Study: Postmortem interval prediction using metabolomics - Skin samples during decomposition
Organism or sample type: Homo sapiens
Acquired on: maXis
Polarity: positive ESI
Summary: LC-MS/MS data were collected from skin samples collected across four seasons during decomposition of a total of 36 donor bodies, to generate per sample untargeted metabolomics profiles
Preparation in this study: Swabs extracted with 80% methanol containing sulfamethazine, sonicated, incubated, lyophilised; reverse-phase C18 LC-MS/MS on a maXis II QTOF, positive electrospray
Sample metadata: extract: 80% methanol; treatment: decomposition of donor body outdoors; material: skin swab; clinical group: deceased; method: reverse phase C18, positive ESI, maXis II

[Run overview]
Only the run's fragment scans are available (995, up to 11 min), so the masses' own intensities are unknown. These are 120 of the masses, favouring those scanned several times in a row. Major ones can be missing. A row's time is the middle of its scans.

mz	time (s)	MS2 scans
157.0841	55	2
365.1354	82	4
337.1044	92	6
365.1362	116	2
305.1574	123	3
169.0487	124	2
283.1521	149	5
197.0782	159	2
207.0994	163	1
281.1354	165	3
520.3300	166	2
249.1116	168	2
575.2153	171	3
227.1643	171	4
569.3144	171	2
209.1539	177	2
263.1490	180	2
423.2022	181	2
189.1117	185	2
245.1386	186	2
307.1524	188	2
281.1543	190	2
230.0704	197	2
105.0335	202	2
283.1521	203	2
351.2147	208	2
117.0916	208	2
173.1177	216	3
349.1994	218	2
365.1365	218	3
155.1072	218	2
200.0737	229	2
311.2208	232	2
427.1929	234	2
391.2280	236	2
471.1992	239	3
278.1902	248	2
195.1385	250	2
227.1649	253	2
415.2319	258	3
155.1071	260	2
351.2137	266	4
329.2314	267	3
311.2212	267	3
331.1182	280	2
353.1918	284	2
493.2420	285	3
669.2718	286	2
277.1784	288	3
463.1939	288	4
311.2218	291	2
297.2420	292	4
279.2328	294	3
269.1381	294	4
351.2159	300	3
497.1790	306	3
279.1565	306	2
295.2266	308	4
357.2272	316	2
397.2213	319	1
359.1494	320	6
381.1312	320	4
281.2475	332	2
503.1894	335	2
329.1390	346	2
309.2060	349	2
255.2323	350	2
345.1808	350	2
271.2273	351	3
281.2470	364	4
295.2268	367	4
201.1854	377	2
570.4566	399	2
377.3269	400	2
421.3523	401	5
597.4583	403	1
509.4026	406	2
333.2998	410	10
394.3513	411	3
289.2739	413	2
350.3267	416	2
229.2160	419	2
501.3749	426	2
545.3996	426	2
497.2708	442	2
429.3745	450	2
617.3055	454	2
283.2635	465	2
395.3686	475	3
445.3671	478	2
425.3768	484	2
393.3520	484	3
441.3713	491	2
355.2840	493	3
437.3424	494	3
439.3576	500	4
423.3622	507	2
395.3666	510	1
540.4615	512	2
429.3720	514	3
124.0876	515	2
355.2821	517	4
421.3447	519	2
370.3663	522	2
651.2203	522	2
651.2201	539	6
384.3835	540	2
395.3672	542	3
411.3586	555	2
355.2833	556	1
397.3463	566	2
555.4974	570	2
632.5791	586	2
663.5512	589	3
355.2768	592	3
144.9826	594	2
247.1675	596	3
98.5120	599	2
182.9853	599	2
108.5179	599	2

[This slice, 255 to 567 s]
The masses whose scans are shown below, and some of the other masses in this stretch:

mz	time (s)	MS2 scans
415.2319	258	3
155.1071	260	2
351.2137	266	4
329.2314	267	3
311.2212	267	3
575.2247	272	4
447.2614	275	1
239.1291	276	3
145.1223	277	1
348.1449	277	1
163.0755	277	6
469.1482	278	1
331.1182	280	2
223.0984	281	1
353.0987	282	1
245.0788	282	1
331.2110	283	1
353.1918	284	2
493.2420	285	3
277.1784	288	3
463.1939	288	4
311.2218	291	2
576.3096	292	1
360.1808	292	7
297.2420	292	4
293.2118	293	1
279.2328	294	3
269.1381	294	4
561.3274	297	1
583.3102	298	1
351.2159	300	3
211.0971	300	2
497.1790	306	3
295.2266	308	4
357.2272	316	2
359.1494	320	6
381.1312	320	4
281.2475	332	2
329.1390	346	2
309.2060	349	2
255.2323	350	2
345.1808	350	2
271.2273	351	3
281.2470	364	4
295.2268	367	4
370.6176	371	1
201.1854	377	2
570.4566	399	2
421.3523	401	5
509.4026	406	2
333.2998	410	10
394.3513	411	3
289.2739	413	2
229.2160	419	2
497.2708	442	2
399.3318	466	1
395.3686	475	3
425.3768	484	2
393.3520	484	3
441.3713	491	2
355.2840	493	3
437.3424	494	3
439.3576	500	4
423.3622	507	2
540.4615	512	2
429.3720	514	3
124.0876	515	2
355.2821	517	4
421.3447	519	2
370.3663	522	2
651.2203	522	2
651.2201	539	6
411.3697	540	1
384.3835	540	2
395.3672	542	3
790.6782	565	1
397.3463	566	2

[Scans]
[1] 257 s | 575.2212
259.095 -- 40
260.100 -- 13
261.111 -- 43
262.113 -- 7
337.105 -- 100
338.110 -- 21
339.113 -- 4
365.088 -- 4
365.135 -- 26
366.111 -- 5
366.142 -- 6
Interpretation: Best ion formula, uncertain: C31H36NaO9+. (p = 0.60)

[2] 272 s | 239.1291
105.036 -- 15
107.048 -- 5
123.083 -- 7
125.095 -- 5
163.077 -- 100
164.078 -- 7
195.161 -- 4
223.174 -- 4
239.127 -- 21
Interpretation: C13H19O4+; most likely C13H18O4 as [M+H]+. No structure assigned. A better scan would help confirm this. (p = 0.89).
Peaks:
  239.127 = C13H19O4+ precursor
  163.077 = C10H11O2+ loss of C3H8O2
  125.095 = C8H13O+ loss of C5H6O3
  107.048 = C7H7O+ loss of C6H12O3
Ranked candidates for C13H18O4 [M+H]+:
  1-(2-hydroxypropoxy)propan-2-yl benzoate, CC(O)COCC(C)OC(=O)c1ccccc1 (16%)
  1-(1-hydroxypropan-2-yloxy)propan-2-yl benzoate, CC(CO)OCC(C)OC(=O)c1ccccc1 (7%)
  2-(2-hydroxypropoxy)propyl benzoate, CC(O)COC(C)COC(=O)c1ccccc1 (7%)
  3-(3-hydroxypropoxy)propyl benzoate, O=C(OCCCOCCCO)c1ccccc1 (5%)
  2-(1-hydroxypropan-2-yloxy)propyl benzoate, CC(CO)OC(C)COC(=O)c1ccccc1 (4%)
  something else (61%)

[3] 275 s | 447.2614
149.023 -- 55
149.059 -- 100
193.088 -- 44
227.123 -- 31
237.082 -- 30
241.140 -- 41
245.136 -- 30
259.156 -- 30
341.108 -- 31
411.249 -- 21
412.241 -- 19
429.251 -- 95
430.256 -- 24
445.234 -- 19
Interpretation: Best ion formula, uncertain: C22H39O9+.
Peaks:
  429.251 = C22H37O8+ loss of H2O
  259.156 = C13H23O5+ loss of C9H16O4
  245.136 = C12H21O5+
  193.088 = C11H13O3+
  149.059 = C9H9O2+
  149.023 = C8H5O3+

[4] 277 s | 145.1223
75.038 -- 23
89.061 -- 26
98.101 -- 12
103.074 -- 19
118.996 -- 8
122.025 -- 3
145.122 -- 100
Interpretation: C8H17O2+; most likely C8H16O2 as [M+H]+. No structure assigned.

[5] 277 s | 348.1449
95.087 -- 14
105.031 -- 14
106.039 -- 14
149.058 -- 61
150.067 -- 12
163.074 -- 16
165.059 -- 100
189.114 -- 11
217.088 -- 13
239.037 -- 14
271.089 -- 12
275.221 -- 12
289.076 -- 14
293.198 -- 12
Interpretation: Best ion formula, uncertain: C18H22NO6+. This ion alone may not settle the call. (p = 0.53).
Peaks:
  217.088 = C13H13O3+ loss of C5H9NO3
  189.114 = C9H17O4+ loss of C9H5NO2
  163.074 = C10H11O2+ loss of C8H11NO4
  149.058 = C9H9O2+ loss of C9H13NO4
  95.087 = C7H11+

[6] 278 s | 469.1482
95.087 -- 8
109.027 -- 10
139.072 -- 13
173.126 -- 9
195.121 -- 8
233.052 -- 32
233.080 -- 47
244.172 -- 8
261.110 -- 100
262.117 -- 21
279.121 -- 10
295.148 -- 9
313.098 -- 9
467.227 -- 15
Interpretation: Best ion formula, uncertain: C23H26NaO9+. This ion alone may not settle the call. (p = 0.58).
Peaks:
  195.121 = C8H19O5+
  139.072 = C6H12NaO2+
  95.087 = C7H11+

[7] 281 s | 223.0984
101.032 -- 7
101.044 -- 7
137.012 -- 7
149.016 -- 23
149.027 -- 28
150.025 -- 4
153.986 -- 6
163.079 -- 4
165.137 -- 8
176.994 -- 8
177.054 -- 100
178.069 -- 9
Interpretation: Tentatively Diethyl phthalate, CCOC(=O)c1ccccc1C(=O)OCC (C12H14O4, [M+H]+). A better scan would help confirm this. (p = 0.66).
Peaks:
  177.054 = C10H9O3+ loss of C2H6O
Ranked candidates for C12H14O4 [M+H]+:
  Diethyl phthalate, CCOC(=O)c1ccccc1C(=O)OCC (66%)
  something else (34%)

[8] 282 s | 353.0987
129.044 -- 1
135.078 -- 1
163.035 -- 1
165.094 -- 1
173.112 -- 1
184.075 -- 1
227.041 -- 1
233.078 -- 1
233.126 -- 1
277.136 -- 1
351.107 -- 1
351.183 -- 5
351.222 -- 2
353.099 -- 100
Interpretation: Composition C18H18NaO6+; not identified further. This ion alone may not settle the call.

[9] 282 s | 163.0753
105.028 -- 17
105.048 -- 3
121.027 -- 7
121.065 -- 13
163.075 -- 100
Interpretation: Best ion formula, uncertain: C10H11O2+. (p = 0.64).
Peaks:
  163.075 = C10H11O2+ precursor
  121.065 = C8H9O+ loss of C2H2O
  121.027 = C7H5O2+ loss of C3H6
Ranked candidates for C10H10O2 [M+H]+:
  3-ethynyl-3-prop-2-ynylpentane-2,4-dione, C#CCC(C#C)(C(C)=O)C(C)=O (10%)
  1,4-Diacetylbenzene, CC(=O)c1ccc(C(C)=O)cc1 (5%)
  8-methyl-3,4-dihydrochromen-2-one, Cc1cccc2c1OC(=O)CC2 (4%)
  something else (81%)

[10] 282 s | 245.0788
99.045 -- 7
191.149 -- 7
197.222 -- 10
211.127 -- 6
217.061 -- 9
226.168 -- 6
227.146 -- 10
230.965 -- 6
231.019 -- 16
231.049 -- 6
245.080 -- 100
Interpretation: Elutes with scan 7, and together they fit one molecule, C12H14O4, as [M+H]+ there and [M+Na]+ here. The ion is then C12H14NaO4+.

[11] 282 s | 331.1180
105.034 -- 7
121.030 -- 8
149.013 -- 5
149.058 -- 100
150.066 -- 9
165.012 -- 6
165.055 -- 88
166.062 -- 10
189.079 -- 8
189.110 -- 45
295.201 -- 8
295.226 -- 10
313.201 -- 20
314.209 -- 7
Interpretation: Composition C18H19O6+; not identified further. A better scan would help confirm this.

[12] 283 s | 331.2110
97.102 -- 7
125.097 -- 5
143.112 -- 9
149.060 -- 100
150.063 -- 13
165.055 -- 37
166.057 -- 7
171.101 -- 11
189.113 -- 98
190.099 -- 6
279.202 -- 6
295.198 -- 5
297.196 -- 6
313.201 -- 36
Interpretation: C17H31O6+; most likely C17H30O6 as [M+H]+. No structure assigned. A better scan would help confirm this. (p = 0.91).
Peaks:
  313.201 = C17H29O5+ loss of H2O
  189.113 = C9H17O4+ loss of C8H14O2
  171.101 = C9H15O3+ loss of C8H16O3
  165.055 = C9H9O3+
  149.060 = C9H9O2+
  125.097 = C8H13O+
  97.102 = C7H13+

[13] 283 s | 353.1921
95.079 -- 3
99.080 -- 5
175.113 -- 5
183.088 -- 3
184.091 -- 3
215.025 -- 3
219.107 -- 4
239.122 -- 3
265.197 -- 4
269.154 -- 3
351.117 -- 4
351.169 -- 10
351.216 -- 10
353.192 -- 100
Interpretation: Comes out with scan 12, and together they fit one molecule, C17H30O6, as [M+H]+ there and [M+Na]+ here. The ion is then C17H30NaO6+.

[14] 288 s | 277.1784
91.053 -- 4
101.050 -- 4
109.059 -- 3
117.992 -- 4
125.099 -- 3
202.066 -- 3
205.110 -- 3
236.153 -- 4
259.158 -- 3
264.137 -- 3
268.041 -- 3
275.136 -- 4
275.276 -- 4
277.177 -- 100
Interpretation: Best ion formula, uncertain: C15H26NaO3+. A better scan would help confirm this.

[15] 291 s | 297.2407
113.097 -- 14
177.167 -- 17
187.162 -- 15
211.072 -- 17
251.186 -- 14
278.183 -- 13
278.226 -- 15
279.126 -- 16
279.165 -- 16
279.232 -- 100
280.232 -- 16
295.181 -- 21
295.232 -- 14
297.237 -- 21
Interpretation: A weak lead: FA 18:2;O, C18H32O3, [M+H]+.

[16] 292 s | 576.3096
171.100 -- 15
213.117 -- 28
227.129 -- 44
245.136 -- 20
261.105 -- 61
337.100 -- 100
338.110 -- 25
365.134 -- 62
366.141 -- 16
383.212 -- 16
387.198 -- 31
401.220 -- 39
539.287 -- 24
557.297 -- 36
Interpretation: Best ion formula, uncertain: C28H47O12+. What was isolated is the M+1 isotope of that ion.

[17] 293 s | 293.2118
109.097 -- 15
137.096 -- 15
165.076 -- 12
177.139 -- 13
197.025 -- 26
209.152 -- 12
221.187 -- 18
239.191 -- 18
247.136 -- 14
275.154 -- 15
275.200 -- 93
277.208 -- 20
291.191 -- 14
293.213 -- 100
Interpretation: Composition C18H29O3+; not identified further. A better scan would help confirm this.

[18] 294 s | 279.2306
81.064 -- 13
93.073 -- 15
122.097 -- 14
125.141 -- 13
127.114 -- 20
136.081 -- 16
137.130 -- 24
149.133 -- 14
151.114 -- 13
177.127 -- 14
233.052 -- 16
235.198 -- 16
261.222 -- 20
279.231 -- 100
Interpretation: Best ion formula, uncertain: C18H31O2+.

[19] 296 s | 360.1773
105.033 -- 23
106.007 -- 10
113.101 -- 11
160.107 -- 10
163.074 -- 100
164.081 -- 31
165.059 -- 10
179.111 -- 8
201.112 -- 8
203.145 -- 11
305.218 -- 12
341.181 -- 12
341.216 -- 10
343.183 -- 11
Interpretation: [M+NH4]+ of C20H22O5; a weak lead is Di(propylene glycol) dibenzoate, CC(COCC(C)OC(=O)c1ccccc1)OC(=O)c1ccccc1 or something close to it. A better scan would help confirm this. (p = 0.60).
Peaks:
  203.145 = C14H19O+ loss of C6H7NO4
  201.112 = C10H17O4+ loss of C10H9NO
  163.074 = C10H11O2+ loss of C10H15NO3
  105.033 = C7H5O+
Ranked candidates for C20H22O5 [M+NH4]+:
  Di(propylene glycol) dibenzoate, CC(COCC(C)OC(=O)c1ccccc1)OC(=O)c1ccccc1 (26%)
  2-(2-benzoyloxypropoxy)propyl benzoate, CC(COC(=O)c1ccccc1)OCC(C)OC(=O)c1ccccc1 (9%)
  2-(1-benzoyloxypropan-2-yloxy)propyl benzoate, CC(COC(=O)c1ccccc1)OC(C)COC(=O)c1ccccc1 (8%)
  3-(3-benzoyloxypropoxy)propyl benzoate, O=C(OCCCOCCCOC(=O)c1ccccc1)c1ccccc1 (6%)
  something else (51%)

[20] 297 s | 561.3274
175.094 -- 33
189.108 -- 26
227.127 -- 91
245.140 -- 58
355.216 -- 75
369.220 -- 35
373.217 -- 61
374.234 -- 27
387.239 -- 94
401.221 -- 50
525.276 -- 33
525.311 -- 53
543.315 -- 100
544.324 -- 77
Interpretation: Best ion formula, uncertain: C28H49O11+.
Peaks:
  543.315 = C28H47O10+ loss of H2O
  525.311 = C28H45O9+ loss of 2 H2O
  401.221 = C20H33O8+ loss of C8H16O3
  387.239 = C20H35O7+ loss of C8H14O4
  245.140 = C12H21O5+
  227.127 = C12H19O4+

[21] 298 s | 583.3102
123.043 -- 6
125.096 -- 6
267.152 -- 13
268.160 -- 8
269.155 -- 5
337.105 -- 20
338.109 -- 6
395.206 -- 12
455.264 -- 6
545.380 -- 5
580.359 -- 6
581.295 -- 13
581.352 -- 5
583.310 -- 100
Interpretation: Best ion formula, uncertain: C28H48NaO11+. This ion alone may not settle the call.

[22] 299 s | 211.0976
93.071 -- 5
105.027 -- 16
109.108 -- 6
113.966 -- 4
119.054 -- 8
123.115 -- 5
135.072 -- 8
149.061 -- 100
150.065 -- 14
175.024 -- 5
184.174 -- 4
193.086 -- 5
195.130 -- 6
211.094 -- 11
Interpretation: [M+H]+ of C11H14O4, probably 2-(2-Hydroxyethoxy)ethyl benzoate, O=C(OCCOCCO)c1ccccc1. (p = 0.76). Likely class: Benzene and substituted derivatives. A better scan would help confirm this.
Peaks:
  211.094 = C11H15O4+ precursor
  193.086 = C11H13O3+ loss of H2O
  149.061 = C9H9O2+ (piece *CCOC(=O)c1ccccc1)
  93.071 = C7H9+ loss of C4H6O4
Ranked candidates for C11H14O4 [M+H]+:
  2-(2-Hydroxyethoxy)ethyl benzoate, O=C(OCCOCCO)c1ccccc1 (76%)
  something else (24%)

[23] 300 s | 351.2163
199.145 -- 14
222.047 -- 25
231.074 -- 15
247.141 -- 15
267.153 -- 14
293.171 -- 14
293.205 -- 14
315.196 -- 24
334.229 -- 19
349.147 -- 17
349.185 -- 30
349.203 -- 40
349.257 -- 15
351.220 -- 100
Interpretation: Best ion formula, uncertain: C20H31O5+. A better scan would help confirm this.

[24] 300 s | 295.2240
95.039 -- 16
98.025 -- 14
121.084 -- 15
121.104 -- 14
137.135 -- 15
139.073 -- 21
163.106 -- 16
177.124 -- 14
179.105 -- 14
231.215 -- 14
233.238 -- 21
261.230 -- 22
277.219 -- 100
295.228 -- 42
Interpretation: Composition C18H31O3+; not identified further. A better scan would help confirm this. Much of the strong signal is not assigned to this ion.

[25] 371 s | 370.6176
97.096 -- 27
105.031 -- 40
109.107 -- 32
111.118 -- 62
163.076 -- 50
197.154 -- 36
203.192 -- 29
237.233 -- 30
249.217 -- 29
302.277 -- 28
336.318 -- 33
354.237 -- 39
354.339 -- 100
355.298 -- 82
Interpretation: Fragments with one fitting formula: 111.118 C8H15+.

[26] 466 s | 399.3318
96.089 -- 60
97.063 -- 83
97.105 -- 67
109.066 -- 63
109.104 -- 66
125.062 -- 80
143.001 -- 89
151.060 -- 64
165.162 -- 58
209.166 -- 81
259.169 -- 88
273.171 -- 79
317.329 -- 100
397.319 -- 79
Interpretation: Fragments with one fitting formula: 109.066 C7H9O+.

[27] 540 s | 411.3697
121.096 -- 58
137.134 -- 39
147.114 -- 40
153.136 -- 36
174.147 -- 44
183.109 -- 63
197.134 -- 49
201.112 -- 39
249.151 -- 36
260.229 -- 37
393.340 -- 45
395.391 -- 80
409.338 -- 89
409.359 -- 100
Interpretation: Fragments with one fitting formula: 137.134 C10H17+, 121.096 C4H13N2O2+.

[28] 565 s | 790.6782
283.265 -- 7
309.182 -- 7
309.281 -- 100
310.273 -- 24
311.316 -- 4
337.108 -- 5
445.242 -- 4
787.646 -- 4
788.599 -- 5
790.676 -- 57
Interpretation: Best ion formula, uncertain: C45H92NO9+. A better scan would help confirm this. (p = 0.70).
Peaks:
  790.676 = C45H92NO9+ precursor
  310.273 = C19H36NO2+
  309.281 = C20H37O2+
  309.182 = C21H25O2+
  283.265 = C18H35O2+

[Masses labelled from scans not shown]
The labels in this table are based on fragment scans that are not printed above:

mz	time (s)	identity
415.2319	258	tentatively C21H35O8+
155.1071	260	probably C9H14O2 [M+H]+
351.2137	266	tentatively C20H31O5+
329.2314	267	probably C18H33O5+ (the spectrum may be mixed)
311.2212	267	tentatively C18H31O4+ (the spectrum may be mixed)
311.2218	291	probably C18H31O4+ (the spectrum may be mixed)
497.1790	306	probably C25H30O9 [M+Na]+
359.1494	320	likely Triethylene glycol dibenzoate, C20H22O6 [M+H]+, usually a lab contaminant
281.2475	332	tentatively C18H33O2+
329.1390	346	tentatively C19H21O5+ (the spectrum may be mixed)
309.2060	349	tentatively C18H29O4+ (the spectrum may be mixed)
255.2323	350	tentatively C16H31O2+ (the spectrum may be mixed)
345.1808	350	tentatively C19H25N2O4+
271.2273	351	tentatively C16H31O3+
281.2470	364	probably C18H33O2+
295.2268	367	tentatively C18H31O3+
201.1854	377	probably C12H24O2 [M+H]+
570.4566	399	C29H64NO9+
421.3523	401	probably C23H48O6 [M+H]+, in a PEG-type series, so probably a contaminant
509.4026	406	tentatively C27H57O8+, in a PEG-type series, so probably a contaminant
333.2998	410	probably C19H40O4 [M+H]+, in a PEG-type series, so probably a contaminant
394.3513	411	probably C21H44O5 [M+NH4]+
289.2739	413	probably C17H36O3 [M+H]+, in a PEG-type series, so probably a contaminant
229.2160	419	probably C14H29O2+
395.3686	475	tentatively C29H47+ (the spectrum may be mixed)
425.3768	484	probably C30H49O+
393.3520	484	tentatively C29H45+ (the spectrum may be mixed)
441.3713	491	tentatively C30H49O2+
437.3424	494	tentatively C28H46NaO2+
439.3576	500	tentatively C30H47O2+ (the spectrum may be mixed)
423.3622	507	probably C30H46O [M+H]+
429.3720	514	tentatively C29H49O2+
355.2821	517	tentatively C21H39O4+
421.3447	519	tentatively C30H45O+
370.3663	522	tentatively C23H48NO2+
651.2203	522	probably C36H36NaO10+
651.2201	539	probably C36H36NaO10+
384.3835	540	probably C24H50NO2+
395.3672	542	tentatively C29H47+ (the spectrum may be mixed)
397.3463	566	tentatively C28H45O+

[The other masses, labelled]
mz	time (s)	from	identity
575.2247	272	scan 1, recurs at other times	tentatively C31H36NaO9+ (perhaps background, or a peak's tail)
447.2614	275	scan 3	tentatively C22H39O9+
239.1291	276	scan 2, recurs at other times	probably C13H18O4 [M+H]+ (perhaps background, or a peak's tail)
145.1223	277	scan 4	probably C8H16O2 [M+H]+
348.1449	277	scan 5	tentatively C18H22NO6+
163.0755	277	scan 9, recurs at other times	tentatively C10H11O2+ (perhaps background, or a peak's tail)
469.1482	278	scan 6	tentatively C23H26NaO9+
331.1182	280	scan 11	probably C18H19O6+
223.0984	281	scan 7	tentatively Diethyl phthalate, C12H14O4 [M+H]+, usually a lab contaminant
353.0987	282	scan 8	probably C18H18NaO6+
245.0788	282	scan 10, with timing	probably [M+Na]+ of the molecule that gives 223.0984 (tentatively Diethyl phthalate), usually a lab contaminant
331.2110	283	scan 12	probably C17H30O6 [M+H]+
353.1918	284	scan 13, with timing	probably [M+Na]+ of the molecule that gives 331.2110 (C17H30O6)
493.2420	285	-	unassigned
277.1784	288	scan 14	tentatively C15H26NaO3+
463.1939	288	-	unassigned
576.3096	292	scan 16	perhaps an isotope peak of C28H47O12+
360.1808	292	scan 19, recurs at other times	tentatively Di(propylene glycol) dibenzoate or an isomer, C20H22O5 [M+NH4]+, usually a lab contaminant (perhaps background, or a peak's tail)
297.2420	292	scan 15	tentatively FA 18:2;O, C18H32O3 [M+H]+
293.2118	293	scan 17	probably C18H29O3+
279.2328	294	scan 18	tentatively C18H31O2+
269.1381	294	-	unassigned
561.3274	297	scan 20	tentatively C28H49O11+
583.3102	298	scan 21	tentatively C28H48NaO11+
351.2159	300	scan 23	tentatively C20H31O5+
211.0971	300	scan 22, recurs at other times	likely 2-(2-Hydroxyethoxy)ethyl benzoate, C11H14O4 [M+H]+, usually a lab contaminant (perhaps background, or a peak's tail)
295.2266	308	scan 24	probably C18H31O3+ (the spectrum may be mixed)
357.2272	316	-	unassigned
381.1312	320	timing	probably [M+Na]+ of the molecule that gives 359.1494 (likely Triethylene glycol dibenzoate), usually a lab contaminant
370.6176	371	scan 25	unassigned
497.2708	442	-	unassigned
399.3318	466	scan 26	unassigned
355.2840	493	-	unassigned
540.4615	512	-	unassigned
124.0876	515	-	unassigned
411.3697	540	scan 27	unassigned
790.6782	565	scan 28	tentatively C45H92NO9+

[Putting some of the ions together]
- At 281 s, 2 masses probably come from one molecule, tentatively Diethyl phthalate (C12H14O4), usually a lab contaminant: 223.0984 [M+H]+ and 245.0788 [M+Na]+.
- At 283 s, 2 masses probably come from one molecule, C17H30O6: 331.2110 [M+H]+ and 353.1918 [M+Na]+.
- At 320 s, 2 masses probably come from one molecule, likely Triethylene glycol dibenzoate (C20H22O6), usually a lab contaminant: 359.1494 [M+H]+ and 381.1312 [M+Na]+.